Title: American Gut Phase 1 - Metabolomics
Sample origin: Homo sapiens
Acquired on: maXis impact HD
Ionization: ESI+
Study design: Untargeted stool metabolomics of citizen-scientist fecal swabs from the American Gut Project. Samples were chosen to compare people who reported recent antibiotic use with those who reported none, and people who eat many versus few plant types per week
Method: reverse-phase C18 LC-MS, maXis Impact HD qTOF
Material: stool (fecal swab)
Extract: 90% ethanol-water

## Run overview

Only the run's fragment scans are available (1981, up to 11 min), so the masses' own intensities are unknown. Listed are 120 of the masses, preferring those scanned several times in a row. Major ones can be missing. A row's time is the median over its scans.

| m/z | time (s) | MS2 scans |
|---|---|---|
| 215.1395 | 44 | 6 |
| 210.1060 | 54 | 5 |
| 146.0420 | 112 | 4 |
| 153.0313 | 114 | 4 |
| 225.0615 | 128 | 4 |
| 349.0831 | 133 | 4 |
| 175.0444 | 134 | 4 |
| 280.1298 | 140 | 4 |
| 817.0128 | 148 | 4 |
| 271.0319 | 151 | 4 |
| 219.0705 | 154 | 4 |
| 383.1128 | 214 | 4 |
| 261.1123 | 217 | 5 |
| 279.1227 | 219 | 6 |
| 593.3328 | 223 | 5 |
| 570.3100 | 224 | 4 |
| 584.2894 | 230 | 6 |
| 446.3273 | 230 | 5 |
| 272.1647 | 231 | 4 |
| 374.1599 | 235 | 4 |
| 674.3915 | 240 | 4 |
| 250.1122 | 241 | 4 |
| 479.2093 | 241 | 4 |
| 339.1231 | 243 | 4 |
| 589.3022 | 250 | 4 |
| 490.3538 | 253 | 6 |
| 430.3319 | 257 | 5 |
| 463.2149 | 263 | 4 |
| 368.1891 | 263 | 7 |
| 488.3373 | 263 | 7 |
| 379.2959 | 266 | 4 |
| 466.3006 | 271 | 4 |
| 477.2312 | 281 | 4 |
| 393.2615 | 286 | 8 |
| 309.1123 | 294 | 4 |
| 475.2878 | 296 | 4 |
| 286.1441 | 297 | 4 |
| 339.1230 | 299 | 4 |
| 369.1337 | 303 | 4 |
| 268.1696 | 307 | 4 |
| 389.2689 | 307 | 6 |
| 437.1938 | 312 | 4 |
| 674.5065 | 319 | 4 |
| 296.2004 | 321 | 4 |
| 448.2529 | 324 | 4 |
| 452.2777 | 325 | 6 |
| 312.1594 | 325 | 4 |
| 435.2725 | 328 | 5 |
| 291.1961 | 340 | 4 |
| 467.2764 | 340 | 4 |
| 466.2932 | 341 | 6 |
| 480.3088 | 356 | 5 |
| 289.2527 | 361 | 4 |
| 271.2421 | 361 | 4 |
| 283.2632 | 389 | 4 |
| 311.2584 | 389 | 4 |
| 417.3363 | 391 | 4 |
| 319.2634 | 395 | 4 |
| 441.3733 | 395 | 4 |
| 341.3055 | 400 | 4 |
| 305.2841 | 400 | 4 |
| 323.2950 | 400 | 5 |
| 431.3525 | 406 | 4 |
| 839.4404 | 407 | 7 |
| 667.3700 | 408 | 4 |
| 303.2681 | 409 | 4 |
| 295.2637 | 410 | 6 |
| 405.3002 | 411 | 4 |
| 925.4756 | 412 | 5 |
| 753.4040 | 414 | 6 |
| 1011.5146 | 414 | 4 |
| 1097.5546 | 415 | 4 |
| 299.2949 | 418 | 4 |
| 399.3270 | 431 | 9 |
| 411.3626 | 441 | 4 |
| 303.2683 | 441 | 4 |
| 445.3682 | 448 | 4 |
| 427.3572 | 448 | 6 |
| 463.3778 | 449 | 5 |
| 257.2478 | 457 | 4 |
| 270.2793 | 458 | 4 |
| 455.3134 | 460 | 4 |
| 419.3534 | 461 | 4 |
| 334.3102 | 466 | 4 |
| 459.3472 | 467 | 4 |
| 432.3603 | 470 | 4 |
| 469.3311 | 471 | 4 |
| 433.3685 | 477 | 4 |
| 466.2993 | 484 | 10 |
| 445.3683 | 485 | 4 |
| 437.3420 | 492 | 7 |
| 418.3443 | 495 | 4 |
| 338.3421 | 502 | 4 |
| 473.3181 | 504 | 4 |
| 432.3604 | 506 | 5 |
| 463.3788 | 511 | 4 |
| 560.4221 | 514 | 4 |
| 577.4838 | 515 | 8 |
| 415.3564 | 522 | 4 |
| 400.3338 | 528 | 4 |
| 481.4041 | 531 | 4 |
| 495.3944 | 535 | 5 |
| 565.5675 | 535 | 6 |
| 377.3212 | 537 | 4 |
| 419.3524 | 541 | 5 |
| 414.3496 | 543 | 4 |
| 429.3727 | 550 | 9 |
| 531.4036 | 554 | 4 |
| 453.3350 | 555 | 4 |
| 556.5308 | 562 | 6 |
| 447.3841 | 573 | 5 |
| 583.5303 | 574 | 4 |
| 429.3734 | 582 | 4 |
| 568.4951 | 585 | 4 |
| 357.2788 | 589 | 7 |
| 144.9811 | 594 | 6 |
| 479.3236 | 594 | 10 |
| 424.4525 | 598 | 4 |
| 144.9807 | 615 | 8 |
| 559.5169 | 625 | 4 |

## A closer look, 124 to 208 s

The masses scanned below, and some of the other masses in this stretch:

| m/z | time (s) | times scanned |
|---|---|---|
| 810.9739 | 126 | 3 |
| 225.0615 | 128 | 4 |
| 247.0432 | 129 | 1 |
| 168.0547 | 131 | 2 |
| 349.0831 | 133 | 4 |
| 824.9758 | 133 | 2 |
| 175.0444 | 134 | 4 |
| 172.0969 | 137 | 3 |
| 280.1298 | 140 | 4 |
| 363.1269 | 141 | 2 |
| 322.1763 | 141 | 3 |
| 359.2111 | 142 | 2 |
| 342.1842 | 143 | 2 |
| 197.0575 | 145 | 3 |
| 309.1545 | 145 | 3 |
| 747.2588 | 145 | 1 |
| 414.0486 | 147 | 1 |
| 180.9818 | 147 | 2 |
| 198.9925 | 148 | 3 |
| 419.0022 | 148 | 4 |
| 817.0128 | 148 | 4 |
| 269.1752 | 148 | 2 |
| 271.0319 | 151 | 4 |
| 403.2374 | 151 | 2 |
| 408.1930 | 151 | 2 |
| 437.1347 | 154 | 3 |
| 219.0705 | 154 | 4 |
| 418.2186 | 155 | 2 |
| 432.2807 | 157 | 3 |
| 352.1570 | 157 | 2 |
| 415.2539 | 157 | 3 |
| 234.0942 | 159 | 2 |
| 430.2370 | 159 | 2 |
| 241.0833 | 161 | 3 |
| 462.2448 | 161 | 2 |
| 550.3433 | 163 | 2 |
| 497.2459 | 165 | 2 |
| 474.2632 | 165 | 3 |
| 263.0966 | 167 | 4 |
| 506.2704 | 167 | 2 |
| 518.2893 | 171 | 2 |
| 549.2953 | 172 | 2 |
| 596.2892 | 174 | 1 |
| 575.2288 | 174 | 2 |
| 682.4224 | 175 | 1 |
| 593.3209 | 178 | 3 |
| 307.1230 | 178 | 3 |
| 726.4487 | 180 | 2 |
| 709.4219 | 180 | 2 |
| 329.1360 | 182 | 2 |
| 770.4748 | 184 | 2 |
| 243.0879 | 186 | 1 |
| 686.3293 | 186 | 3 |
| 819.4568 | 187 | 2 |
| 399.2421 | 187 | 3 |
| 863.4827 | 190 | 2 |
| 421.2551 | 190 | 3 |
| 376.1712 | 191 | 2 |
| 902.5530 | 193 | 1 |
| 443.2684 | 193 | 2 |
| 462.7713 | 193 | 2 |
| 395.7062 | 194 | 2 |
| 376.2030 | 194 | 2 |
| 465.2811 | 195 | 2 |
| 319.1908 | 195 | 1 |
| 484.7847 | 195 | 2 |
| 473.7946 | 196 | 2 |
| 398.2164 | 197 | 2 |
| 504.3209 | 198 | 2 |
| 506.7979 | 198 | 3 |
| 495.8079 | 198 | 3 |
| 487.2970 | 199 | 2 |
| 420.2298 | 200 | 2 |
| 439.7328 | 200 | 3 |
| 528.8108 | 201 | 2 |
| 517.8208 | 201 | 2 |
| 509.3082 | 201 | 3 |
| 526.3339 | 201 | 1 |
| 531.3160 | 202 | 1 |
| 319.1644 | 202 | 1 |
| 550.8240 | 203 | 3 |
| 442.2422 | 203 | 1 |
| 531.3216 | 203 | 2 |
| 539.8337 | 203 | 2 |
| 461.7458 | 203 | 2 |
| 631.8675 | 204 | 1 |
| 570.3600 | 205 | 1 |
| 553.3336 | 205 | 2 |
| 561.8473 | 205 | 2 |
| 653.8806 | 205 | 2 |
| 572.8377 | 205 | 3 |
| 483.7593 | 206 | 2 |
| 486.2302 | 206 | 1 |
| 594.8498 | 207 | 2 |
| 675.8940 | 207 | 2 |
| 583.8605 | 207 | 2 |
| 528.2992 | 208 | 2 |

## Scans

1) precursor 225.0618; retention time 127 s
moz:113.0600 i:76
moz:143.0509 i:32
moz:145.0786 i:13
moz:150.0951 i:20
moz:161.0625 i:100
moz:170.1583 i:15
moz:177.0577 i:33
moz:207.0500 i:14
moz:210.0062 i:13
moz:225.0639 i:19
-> Ion formula probably C8H17O3S2+. Confidence 0.62.
Chance of each structure for C8H16O3S2 [M+H]+: 6-methylsulfanyl-3-methylsulfinylhexanoic acid, CSCCCC(CC(=O)O)S(C)=O 0.14 | 4-methylsulfanyl-6-methylsulfinylhexanoic acid, CSC(CCC(=O)O)CCS(C)=O 0.08 | 3-methylsulfanyl-6-methylsulfinylhexanoic acid, CSC(CCCS(C)=O)CC(=O)O 0.05 | none of these 0.73
Fragment ions: 225.0639 = C8H17O3S2+ precursor | 207.0500 = C8H15O2S2+ (H2O lost) | 177.0577 = C7H13O3S+ (CH4S lost) | 161.0625 = C7H13O2S+ (CH4OS lost) | 113.0600 = C6H9O2+

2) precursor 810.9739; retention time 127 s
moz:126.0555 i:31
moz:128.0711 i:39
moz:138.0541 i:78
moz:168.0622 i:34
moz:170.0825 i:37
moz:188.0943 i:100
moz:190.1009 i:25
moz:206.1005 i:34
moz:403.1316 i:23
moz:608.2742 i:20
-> By mass alone: 128.0711 C6H10NO2+, 126.0555 C6H8NO2+.

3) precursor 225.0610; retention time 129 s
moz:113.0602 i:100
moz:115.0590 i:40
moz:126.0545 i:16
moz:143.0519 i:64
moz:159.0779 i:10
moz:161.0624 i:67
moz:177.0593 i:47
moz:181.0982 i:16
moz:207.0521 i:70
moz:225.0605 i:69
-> C8H17O3S2+; most likely C8H16O3S2 as [M+H]+. No structure assigned. Confidence 0.74.
Chance of each structure for C8H16O3S2 [M+H]+: 6-methylsulfanyl-3-methylsulfinylhexanoic acid, CSCCCC(CC(=O)O)S(C)=O 0.18 | 4-methylsulfanyl-6-methylsulfinylhexanoic acid, CSC(CCC(=O)O)CCS(C)=O 0.15 | 3-methylsulfanyl-6-methylsulfinylhexanoic acid, CSC(CCCS(C)=O)CC(=O)O 0.05 | none of these 0.62
Fragment ions: 225.0605 = C8H17O3S2+ precursor | 207.0521 = C8H15O2S2+ (H2O lost) | 177.0593 = C7H13O3S+ (CH4S lost) | 161.0624 = C7H13O2S+ (CH4OS lost) | 143.0519 = C7H11OS+ | 113.0602 = C6H9O2+

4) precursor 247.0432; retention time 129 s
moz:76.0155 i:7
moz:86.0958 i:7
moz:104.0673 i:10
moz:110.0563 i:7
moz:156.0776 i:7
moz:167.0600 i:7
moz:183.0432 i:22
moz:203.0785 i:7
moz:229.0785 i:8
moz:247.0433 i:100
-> Comes out with scan 3, and together they fit one molecule, C8H16O3S2, as [M+H]+ there and [M+Na]+ here. Going by this scan only: Unknown.

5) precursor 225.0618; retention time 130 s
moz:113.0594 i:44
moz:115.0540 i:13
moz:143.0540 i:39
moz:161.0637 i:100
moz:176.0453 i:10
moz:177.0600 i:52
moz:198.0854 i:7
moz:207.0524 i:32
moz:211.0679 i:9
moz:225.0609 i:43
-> Ion formula probably C8H17O3S2+. This scan alone may not settle the call. Confidence 0.75.
Chance of each structure for C8H16O3S2 [M+H]+: 6-methylsulfanyl-3-methylsulfinylhexanoic acid, CSCCCC(CC(=O)O)S(C)=O 0.11 | 4-methylsulfanyl-6-methylsulfinylhexanoic acid, CSC(CCC(=O)O)CCS(C)=O 0.10 | 3-methylsulfanyl-6-methylsulfinylhexanoic acid, CSC(CCCS(C)=O)CC(=O)O 0.03 | none of these 0.76
Fragment ions: 225.0609 = C8H17O3S2+ precursor | 161.0637 = C7H13O2S+ (CH4OS lost) | 113.0594 = C6H9O2+

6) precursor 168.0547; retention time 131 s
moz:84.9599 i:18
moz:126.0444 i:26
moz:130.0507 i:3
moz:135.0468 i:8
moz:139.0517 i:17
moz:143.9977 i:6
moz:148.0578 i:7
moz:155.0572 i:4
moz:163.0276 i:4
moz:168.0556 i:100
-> Losses from the precursor: C2H2O to 126.0444.

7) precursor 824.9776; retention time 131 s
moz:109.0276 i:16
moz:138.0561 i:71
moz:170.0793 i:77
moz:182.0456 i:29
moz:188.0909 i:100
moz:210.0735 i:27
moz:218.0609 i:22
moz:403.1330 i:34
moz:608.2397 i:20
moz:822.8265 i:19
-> By mass alone: 138.0561 C7H8NO2+.

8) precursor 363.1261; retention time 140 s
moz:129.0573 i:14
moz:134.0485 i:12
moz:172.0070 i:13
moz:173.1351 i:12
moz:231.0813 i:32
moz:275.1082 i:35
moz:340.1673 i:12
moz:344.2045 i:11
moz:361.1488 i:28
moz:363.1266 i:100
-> Unknown.

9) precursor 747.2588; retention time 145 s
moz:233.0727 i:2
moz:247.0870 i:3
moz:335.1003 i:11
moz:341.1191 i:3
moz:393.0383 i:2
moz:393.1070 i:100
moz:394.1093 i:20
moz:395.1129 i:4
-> Level 4: C27H46N4O18S | [M+H]+.

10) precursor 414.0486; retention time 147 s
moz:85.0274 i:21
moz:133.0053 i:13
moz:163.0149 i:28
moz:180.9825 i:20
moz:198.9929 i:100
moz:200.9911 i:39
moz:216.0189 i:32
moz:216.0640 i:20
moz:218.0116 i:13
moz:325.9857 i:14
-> Ion formula C12H23Cl3NO8+; adduct and structure open. Confidence 0.99. Class: Organooxygen compounds.
Fragment ions: 325.9857 = C12H13Cl3O4+• | 216.0640 = C6H15ClNO5+ (C6H8Cl2O3 lost) | 216.0189 = C6H12Cl2NO3+ (C6H11ClO5 lost) | 198.9929 = C6H9Cl2O3+ | 180.9825 = C6H7Cl2O2+ | 163.0149 = C6H8ClO3+ | 133.0053 = C5H6ClO2+

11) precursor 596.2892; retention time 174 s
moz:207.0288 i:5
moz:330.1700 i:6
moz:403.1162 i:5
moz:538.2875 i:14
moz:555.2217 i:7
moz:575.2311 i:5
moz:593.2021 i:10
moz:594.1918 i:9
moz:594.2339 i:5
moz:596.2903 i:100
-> No confident match or formula.

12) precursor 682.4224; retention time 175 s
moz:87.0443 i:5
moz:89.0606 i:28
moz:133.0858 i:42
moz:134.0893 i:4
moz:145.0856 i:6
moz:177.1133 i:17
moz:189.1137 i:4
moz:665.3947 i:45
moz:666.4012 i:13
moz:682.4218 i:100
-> C29H64NO16+; most likely C29H60O16 as [M+NH4]+. No structure assigned. Confidence 0.76.
Chance of each structure for C29H60O16 [M+NH4]+: OCCOCCOCCOCCOCCOCCOCCOCC(O)COCCOCCOCCOCCOCCOCCO (in silico) 0.11 | none of these 0.89
Fragment ions: 682.4218 = C29H64NO16+ precursor | 665.3947 = C29H61O16+ (NH3 lost) | 177.1133 = C8H17O4+ | 145.0856 = C7H13O3+ | 133.0858 = C6H13O3+ | 89.0606 = C4H9O2+ | 87.0443 = C4H7O2+

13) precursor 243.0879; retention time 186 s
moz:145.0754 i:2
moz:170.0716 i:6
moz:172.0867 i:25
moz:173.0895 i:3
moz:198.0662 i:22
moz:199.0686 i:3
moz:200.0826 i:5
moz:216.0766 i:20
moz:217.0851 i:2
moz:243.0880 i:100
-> [M+H]+ of lumichrome (C12H10N4O2); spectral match. Cc1cc2nc3[nH]c(=O)[nH]c(=O)c3nc2cc1C.
Fragment ions: 243.0880 = C12H11N4O2+ precursor | 216.0766 = C11H10N3O2+ (HCN lost) | 200.0826 = C11H10N3O+ (HNCO lost) | 198.0662 = C11H8N3O+ (CH3NO lost) | 172.0867 = C10H10N3+ (C2HNO2 lost) | 170.0716 = C10H8N3+ (C2H3NO2 lost) | 145.0754 = C9H9N2+ (C3H2N2O2 lost)

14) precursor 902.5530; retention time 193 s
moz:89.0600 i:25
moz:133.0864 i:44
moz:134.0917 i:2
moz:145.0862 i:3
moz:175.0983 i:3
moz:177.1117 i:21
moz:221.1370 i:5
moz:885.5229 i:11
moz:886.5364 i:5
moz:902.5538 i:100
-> Ion formula probably C39H84NO21+. Confidence 0.61.
Fragment ions: 902.5538 = C39H84NO21+ precursor | 885.5229 = C39H81O21+ (NH3 lost) | 177.1117 = C8H17O4+ | 145.0862 = C7H13O3+ | 133.0864 = C6H13O3+ | 89.0600 = C4H9O2+

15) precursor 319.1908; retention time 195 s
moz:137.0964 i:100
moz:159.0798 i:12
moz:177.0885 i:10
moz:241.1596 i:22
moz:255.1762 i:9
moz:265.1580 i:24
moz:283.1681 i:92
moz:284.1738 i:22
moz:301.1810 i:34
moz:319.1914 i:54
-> C19H27O4+; most likely C19H26O4 as [M+H]+. No structure assigned. Confidence 0.71.
Fragment ions: 319.1914 = C19H27O4+ precursor | 301.1810 = C19H25O3+ (H2O lost) | 283.1681 = C19H23O2+ (2 H2O lost) | 265.1580 = C19H21O+ (3 H2O lost) | 255.1762 = C18H23O+ (CH2O2 + H2O lost) | 241.1596 = C17H21O+ (C2H6O3 lost) | 159.0798 = C11H11O+ (C8H16O3 lost) | 137.0964 = C9H13O+ (C10H14O3 lost)

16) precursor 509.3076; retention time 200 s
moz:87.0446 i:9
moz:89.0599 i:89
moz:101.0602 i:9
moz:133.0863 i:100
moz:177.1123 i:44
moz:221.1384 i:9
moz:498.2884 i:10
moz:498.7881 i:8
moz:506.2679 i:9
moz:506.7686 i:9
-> Ion formula probably C26H46NaO8+. This scan alone may not settle the call. Confidence 0.78.
Fragment ions: 221.1384 = C10H21O5+ | 177.1123 = C8H17O4+ | 133.0863 = C6H13O3+ | 101.0602 = C5H9O2+ | 89.0599 = C4H9O2+ | 87.0446 = C4H7O2+

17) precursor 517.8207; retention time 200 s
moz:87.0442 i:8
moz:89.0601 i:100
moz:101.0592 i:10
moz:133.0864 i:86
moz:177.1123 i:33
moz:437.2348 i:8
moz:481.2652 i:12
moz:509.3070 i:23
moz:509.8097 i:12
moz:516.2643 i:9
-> By mass alone: 133.0864 C6H13O3+, 89.0601 C4H9O2+, 87.0442 C4H7O2+. Commonly read as 133.0864 (polyethylene glycol unit), 89.0601 (polyethylene glycol unit), though other structures fit.

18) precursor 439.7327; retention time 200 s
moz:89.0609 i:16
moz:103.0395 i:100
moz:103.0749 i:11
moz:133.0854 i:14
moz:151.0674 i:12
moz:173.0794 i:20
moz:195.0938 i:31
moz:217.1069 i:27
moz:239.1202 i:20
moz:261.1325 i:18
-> By mass alone: 103.0395 C4H7O3+.

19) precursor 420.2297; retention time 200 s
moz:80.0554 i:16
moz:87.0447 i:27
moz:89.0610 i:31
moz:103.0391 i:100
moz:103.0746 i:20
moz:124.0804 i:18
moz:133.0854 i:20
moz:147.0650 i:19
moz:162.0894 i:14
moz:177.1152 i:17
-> By mass alone: 103.0391 C4H7O3+, 87.0447 C4H7O2+.

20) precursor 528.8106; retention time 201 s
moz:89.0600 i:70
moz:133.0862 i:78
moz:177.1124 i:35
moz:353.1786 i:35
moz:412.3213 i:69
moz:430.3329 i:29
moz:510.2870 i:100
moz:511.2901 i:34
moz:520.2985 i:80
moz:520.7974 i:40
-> By mass alone: 89.0600 C4H9O2+. Commonly read as 89.0600 (polyethylene glycol unit), though other structures fit.

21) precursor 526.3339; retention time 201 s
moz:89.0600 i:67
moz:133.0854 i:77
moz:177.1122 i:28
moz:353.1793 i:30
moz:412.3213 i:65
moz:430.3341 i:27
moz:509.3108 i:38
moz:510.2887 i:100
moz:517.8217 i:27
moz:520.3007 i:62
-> By mass alone: 89.0600 C4H9O2+. Commonly read as 89.0600 (polyethylene glycol unit), though other structures fit.

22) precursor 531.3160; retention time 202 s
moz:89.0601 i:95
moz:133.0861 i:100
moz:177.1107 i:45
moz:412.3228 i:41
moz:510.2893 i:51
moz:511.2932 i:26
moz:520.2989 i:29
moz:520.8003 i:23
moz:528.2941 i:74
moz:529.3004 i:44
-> Ion formula probably C27H47O10+.

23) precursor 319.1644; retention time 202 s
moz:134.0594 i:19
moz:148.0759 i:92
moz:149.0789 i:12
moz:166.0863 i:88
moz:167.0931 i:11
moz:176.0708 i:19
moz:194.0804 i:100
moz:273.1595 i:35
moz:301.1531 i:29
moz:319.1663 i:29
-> C17H23N2O4+; most likely C17H22N2O4 as [M+H]+. No structure assigned. Confidence 0.94.
Fragment ions: 319.1663 = C17H23N2O4+ precursor | 301.1531 = C17H21N2O3+ (H2O lost) | 273.1595 = C16H21N2O2+ (CH2O2 lost) | 194.0804 = C10H12NO3+ (C7H11NO lost) | 176.0708 = C10H10NO2+ (C7H13NO2 lost) | 166.0863 = C9H12NO2+ (C8H11NO2 lost) | 148.0759 = C9H10NO+ (C8H13NO3 lost) | 134.0594 = C8H8NO+ (C9H15NO3 lost)

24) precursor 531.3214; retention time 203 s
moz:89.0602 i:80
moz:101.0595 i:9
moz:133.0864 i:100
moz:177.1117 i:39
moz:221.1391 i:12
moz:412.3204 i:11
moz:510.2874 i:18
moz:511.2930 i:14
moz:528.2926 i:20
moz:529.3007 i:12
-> By mass alone: 133.0864 C6H13O3+, 89.0602 C4H9O2+. Commonly read as 133.0864 (polyethylene glycol unit), 89.0602 (polyethylene glycol unit), though other structures fit.

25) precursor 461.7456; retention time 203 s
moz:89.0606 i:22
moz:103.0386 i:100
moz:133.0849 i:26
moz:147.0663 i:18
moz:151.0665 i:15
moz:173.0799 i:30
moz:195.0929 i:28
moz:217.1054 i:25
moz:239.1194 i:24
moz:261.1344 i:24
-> By mass alone: 103.0386 C4H7O3+, 89.0606 C4H9O2+. Commonly read as 89.0606 (polyethylene glycol unit), though other structures fit.

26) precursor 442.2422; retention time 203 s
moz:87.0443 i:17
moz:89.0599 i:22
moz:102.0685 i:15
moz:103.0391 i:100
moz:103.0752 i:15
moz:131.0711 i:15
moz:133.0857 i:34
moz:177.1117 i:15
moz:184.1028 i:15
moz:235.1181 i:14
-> By mass alone: 131.0711 C6H11O3+, 103.0391 C4H7O3+, 89.0599 C4H9O2+, 87.0443 C4H7O2+. Commonly read as 89.0599 (polyethylene glycol unit), though other structures fit.

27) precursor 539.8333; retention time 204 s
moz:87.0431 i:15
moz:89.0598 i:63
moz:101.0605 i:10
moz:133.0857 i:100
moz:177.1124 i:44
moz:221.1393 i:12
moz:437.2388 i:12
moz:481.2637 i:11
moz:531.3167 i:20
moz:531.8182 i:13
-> By mass alone: 101.0605 C5H9O2+, 89.0598 C4H9O2+. Commonly read as 89.0598 (polyethylene glycol unit), though other structures fit.

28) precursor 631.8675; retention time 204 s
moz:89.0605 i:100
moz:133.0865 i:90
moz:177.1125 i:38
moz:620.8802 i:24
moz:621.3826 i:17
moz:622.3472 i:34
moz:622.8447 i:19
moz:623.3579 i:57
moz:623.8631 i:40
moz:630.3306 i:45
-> By mass alone: 133.0865 C6H13O3+, 89.0605 C4H9O2+. Commonly read as 133.0865 (polyethylene glycol unit), 89.0605 (polyethylene glycol unit), though other structures fit.

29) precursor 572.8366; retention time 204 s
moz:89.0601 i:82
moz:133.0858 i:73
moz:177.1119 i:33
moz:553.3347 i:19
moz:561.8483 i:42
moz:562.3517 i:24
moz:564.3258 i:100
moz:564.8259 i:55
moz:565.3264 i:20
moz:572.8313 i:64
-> By mass alone: 89.0601 C4H9O2+. Commonly read as 89.0601 (polyethylene glycol unit), though other structures fit.

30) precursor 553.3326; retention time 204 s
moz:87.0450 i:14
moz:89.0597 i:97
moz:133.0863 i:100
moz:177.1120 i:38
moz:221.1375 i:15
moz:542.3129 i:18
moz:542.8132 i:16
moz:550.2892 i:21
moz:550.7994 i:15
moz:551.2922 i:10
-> By mass alone: 133.0863 C6H13O3+, 89.0597 C4H9O2+, 87.0450 C4H7O2+. Commonly read as 133.0863 (polyethylene glycol unit), 89.0597 (polyethylene glycol unit), though other structures fit.

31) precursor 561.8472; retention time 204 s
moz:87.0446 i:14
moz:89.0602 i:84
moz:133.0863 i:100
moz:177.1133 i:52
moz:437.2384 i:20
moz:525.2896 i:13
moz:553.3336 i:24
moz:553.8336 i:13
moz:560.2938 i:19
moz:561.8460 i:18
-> By mass alone: 133.0863 C6H13O3+, 89.0602 C4H9O2+, 87.0446 C4H7O2+. Commonly read as 133.0863 (polyethylene glycol unit), 89.0602 (polyethylene glycol unit), though other structures fit.

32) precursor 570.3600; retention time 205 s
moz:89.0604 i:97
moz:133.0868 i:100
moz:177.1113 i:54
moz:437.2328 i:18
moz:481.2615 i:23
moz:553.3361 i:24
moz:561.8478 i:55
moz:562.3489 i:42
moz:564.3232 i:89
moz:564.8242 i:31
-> Losses from the precursor: NH3 to 553.3361. By mass alone: 133.0868 C6H13O3+, 89.0604 C4H9O2+. Commonly read as 133.0868 (polyethylene glycol unit), 89.0604 (polyethylene glycol unit), though other structures fit.

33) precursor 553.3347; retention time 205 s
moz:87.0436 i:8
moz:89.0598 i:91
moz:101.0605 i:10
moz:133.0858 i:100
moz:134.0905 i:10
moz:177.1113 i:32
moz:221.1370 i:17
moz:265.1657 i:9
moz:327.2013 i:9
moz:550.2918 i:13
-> By mass alone: 101.0605 C5H9O2+, 89.0598 C4H9O2+, 87.0436 C4H7O2+. Commonly read as 89.0598 (polyethylene glycol unit), though other structures fit.

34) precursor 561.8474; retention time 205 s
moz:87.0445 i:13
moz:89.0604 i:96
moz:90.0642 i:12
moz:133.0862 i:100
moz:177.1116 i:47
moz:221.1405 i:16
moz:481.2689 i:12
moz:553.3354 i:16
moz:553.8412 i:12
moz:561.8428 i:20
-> By mass alone: 89.0604 C4H9O2+, 87.0445 C4H7O2+. Commonly read as 89.0604 (polyethylene glycol unit), though other structures fit.

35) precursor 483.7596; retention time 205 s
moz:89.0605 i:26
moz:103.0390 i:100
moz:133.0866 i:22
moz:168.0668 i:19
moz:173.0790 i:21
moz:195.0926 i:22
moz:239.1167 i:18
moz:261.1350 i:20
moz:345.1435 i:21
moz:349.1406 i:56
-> By mass alone: 133.0866 C6H13O3+, 103.0390 C4H7O3+, 89.0605 C4H9O2+. Commonly read as 133.0866 (polyethylene glycol unit), 89.0605 (polyethylene glycol unit), though other structures fit.

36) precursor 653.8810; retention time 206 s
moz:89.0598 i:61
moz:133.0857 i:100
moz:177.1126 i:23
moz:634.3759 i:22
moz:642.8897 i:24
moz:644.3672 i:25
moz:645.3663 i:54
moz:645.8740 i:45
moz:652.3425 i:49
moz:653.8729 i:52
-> By mass alone: 89.0598 C4H9O2+. Commonly read as 89.0598 (polyethylene glycol unit), though other structures fit.

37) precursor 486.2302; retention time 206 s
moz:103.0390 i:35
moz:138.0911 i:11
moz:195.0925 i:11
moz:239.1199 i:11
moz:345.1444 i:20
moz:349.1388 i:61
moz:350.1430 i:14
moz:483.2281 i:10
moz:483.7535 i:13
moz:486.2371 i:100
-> By mass alone: 103.0390 C4H7O3+.

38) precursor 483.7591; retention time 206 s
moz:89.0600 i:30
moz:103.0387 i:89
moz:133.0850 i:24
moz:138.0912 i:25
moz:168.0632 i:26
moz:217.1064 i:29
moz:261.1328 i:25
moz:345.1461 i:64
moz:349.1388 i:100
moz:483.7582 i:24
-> By mass alone: 103.0387 C4H7O3+, 89.0600 C4H9O2+. Commonly read as 89.0600 (polyethylene glycol unit), though other structures fit.

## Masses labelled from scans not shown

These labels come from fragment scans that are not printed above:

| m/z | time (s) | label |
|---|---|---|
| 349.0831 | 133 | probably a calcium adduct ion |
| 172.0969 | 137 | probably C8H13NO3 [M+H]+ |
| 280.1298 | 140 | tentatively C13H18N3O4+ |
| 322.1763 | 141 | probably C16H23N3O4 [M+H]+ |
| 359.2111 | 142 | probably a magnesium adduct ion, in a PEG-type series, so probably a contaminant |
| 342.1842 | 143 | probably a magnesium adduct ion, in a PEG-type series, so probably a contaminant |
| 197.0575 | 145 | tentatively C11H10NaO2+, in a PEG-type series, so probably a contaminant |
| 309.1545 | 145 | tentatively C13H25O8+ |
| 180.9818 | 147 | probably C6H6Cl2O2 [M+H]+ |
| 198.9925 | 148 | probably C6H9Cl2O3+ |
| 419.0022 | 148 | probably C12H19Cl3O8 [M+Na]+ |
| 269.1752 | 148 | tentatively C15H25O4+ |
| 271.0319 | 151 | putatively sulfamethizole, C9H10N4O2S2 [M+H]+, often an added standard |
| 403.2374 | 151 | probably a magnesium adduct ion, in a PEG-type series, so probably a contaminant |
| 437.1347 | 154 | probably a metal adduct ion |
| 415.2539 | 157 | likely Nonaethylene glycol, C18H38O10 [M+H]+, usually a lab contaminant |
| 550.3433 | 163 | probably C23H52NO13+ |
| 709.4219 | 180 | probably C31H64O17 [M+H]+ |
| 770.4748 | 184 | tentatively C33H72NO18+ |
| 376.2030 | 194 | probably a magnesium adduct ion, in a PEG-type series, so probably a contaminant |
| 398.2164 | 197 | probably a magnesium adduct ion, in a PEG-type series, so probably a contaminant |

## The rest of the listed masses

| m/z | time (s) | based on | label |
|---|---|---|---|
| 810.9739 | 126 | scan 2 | no label |
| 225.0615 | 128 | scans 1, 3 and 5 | probably C8H16O3S2 [M+H]+ |
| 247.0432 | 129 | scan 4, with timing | probably [M+Na]+ of the molecule that gives 225.0615 (C8H16O3S2) |
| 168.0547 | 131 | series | likely an ethoxylated polymer, one of a series 44.026 Da apart in neutral mass |
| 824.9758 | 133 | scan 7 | no label |
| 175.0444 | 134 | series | likely an ethoxylated polymer, one of a series 44.026 Da apart in neutral mass |
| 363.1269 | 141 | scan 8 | no label |
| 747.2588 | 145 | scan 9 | probably C27H46N4O18S [M+H]+ |
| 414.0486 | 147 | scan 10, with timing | probably [M+NH4]+ of the molecule that gives 419.0022 (C12H19Cl3O8) |
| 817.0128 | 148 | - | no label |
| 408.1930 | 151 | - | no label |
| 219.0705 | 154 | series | likely an ethoxylated polymer, one of a series 44.026 Da apart in neutral mass |
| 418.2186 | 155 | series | likely an ethoxylated polymer, one of a series 44.026 Da apart in neutral mass |
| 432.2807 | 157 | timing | probably [M+NH4]+ of the molecule that gives 415.2539 (likely Nonaethylene glycol), usually a lab contaminant |
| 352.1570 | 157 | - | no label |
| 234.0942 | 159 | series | likely an ethoxylated polymer, one of a series 44.026 Da apart in neutral mass |
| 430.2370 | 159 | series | likely an ethoxylated polymer, one of a series 44.026 Da apart in neutral mass |
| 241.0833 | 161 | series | likely an ethoxylated polymer, one of a series 44.026 Da apart in neutral mass |
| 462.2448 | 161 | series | likely an ethoxylated polymer, one of a series 44.026 Da apart in neutral mass |
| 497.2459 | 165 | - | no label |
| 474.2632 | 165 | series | likely an ethoxylated polymer, one of a series 44.026 Da apart in neutral mass |
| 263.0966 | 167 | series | likely an ethoxylated polymer, one of a series 44.026 Da apart in neutral mass |
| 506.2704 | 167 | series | likely an ethoxylated polymer, one of a series 44.026 Da apart in neutral mass |
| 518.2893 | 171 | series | likely an ethoxylated polymer, one of a series 44.026 Da apart in neutral mass |
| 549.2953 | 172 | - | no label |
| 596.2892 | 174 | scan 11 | no label |
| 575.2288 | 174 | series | likely an ethoxylated polymer, one of a series 44.026 Da apart in neutral mass |
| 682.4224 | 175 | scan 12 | probably C29H60O16 [M+NH4]+ |
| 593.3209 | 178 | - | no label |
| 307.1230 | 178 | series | likely an ethoxylated polymer, one of a series 44.026 Da apart in neutral mass |
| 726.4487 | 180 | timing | probably [M+NH4]+ of the molecule that gives 709.4219 (C31H64O17) |
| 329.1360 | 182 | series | likely an ethoxylated polymer, one of a series 44.026 Da apart in neutral mass |
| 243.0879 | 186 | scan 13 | putatively lumichrome, C12H10N4O2 [M+H]+ |
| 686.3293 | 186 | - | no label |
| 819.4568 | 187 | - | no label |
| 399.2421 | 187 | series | likely an ethoxylated polymer, one of a series 44.026 Da apart in neutral mass |
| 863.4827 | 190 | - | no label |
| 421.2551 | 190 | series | likely an ethoxylated polymer, one of a series 44.026 Da apart in neutral mass |
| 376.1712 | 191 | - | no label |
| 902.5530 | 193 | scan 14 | tentatively C39H84NO21+ |
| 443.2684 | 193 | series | likely an ethoxylated polymer, one of a series 44.026 Da apart in neutral mass |
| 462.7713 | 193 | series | likely an ethoxylated polymer, one of a series 44.026 Da apart in neutral mass |
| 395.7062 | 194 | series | likely an ethoxylated polymer, one of a series 44.026 Da apart in neutral mass |
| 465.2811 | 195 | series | likely an ethoxylated polymer, one of a series 44.026 Da apart in neutral mass |
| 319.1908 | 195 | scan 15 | probably C19H26O4 [M+H]+ |
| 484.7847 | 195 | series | likely an ethoxylated polymer, one of a series 44.026 Da apart in neutral mass |
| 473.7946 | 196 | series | likely an ethoxylated polymer, one of a series 44.026 Da apart in neutral mass |
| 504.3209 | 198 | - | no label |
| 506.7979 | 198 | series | likely an ethoxylated polymer, one of a series 44.026 Da apart in neutral mass |
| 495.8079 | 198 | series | likely an ethoxylated polymer, one of a series 44.026 Da apart in neutral mass |
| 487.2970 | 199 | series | likely an ethoxylated polymer, one of a series 44.026 Da apart in neutral mass |
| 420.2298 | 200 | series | likely an ethoxylated polymer, one of a series 44.026 Da apart in neutral mass |
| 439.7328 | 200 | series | likely an ethoxylated polymer, one of a series 44.026 Da apart in neutral mass |
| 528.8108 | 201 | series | likely an ethoxylated polymer, one of a series 44.026 Da apart in neutral mass |
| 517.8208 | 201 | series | likely an ethoxylated polymer, one of a series 44.026 Da apart in neutral mass |
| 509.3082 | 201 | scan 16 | tentatively C26H46NaO8+, in a PEG-type series, so probably a contaminant |
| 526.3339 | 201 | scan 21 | no label |
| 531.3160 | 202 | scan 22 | tentatively C27H47O10+ |
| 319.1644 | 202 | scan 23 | probably C17H22N2O4 [M+H]+ |
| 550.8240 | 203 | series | likely an ethoxylated polymer, one of a series 44.026 Da apart in neutral mass |
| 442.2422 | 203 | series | likely an ethoxylated polymer, one of a series 44.026 Da apart in neutral mass |
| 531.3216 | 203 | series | likely an ethoxylated polymer, one of a series 44.026 Da apart in neutral mass |
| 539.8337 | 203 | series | likely an ethoxylated polymer, one of a series 44.026 Da apart in neutral mass |
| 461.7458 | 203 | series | likely an ethoxylated polymer, one of a series 44.026 Da apart in neutral mass |
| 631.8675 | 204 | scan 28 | no label |
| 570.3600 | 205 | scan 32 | no label |
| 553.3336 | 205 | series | likely an ethoxylated polymer, one of a series 44.026 Da apart in neutral mass |
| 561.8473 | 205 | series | likely an ethoxylated polymer, one of a series 44.026 Da apart in neutral mass |
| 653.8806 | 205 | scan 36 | no label |
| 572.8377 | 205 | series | likely an ethoxylated polymer, one of a series 44.026 Da apart in neutral mass |
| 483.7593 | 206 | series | likely an ethoxylated polymer, one of a series 44.026 Da apart in neutral mass |
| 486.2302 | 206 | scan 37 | no label |
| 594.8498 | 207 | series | likely an ethoxylated polymer, one of a series 44.026 Da apart in neutral mass |
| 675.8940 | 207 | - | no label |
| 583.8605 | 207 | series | likely an ethoxylated polymer, one of a series 44.026 Da apart in neutral mass |
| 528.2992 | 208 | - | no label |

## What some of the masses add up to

- At 128 s, 2 masses probably come from one molecule, C8H16O3S2: 225.0615 [M+H]+ and 247.0432 [M+Na]+.
- At 148 s, 2 masses probably come from one molecule, C12H19Cl3O8: 419.0022 [M+Na]+ and 414.0486 [M+NH4]+.
- At 157 s, 2 masses probably come from one molecule, likely Nonaethylene glycol (C18H38O10), usually a lab contaminant: 415.2539 [M+H]+ and 432.2807 [M+NH4]+.
- At 180 s, 2 masses probably come from one molecule, C31H64O17: 709.4219 [M+H]+ and 726.4487 [M+NH4]+.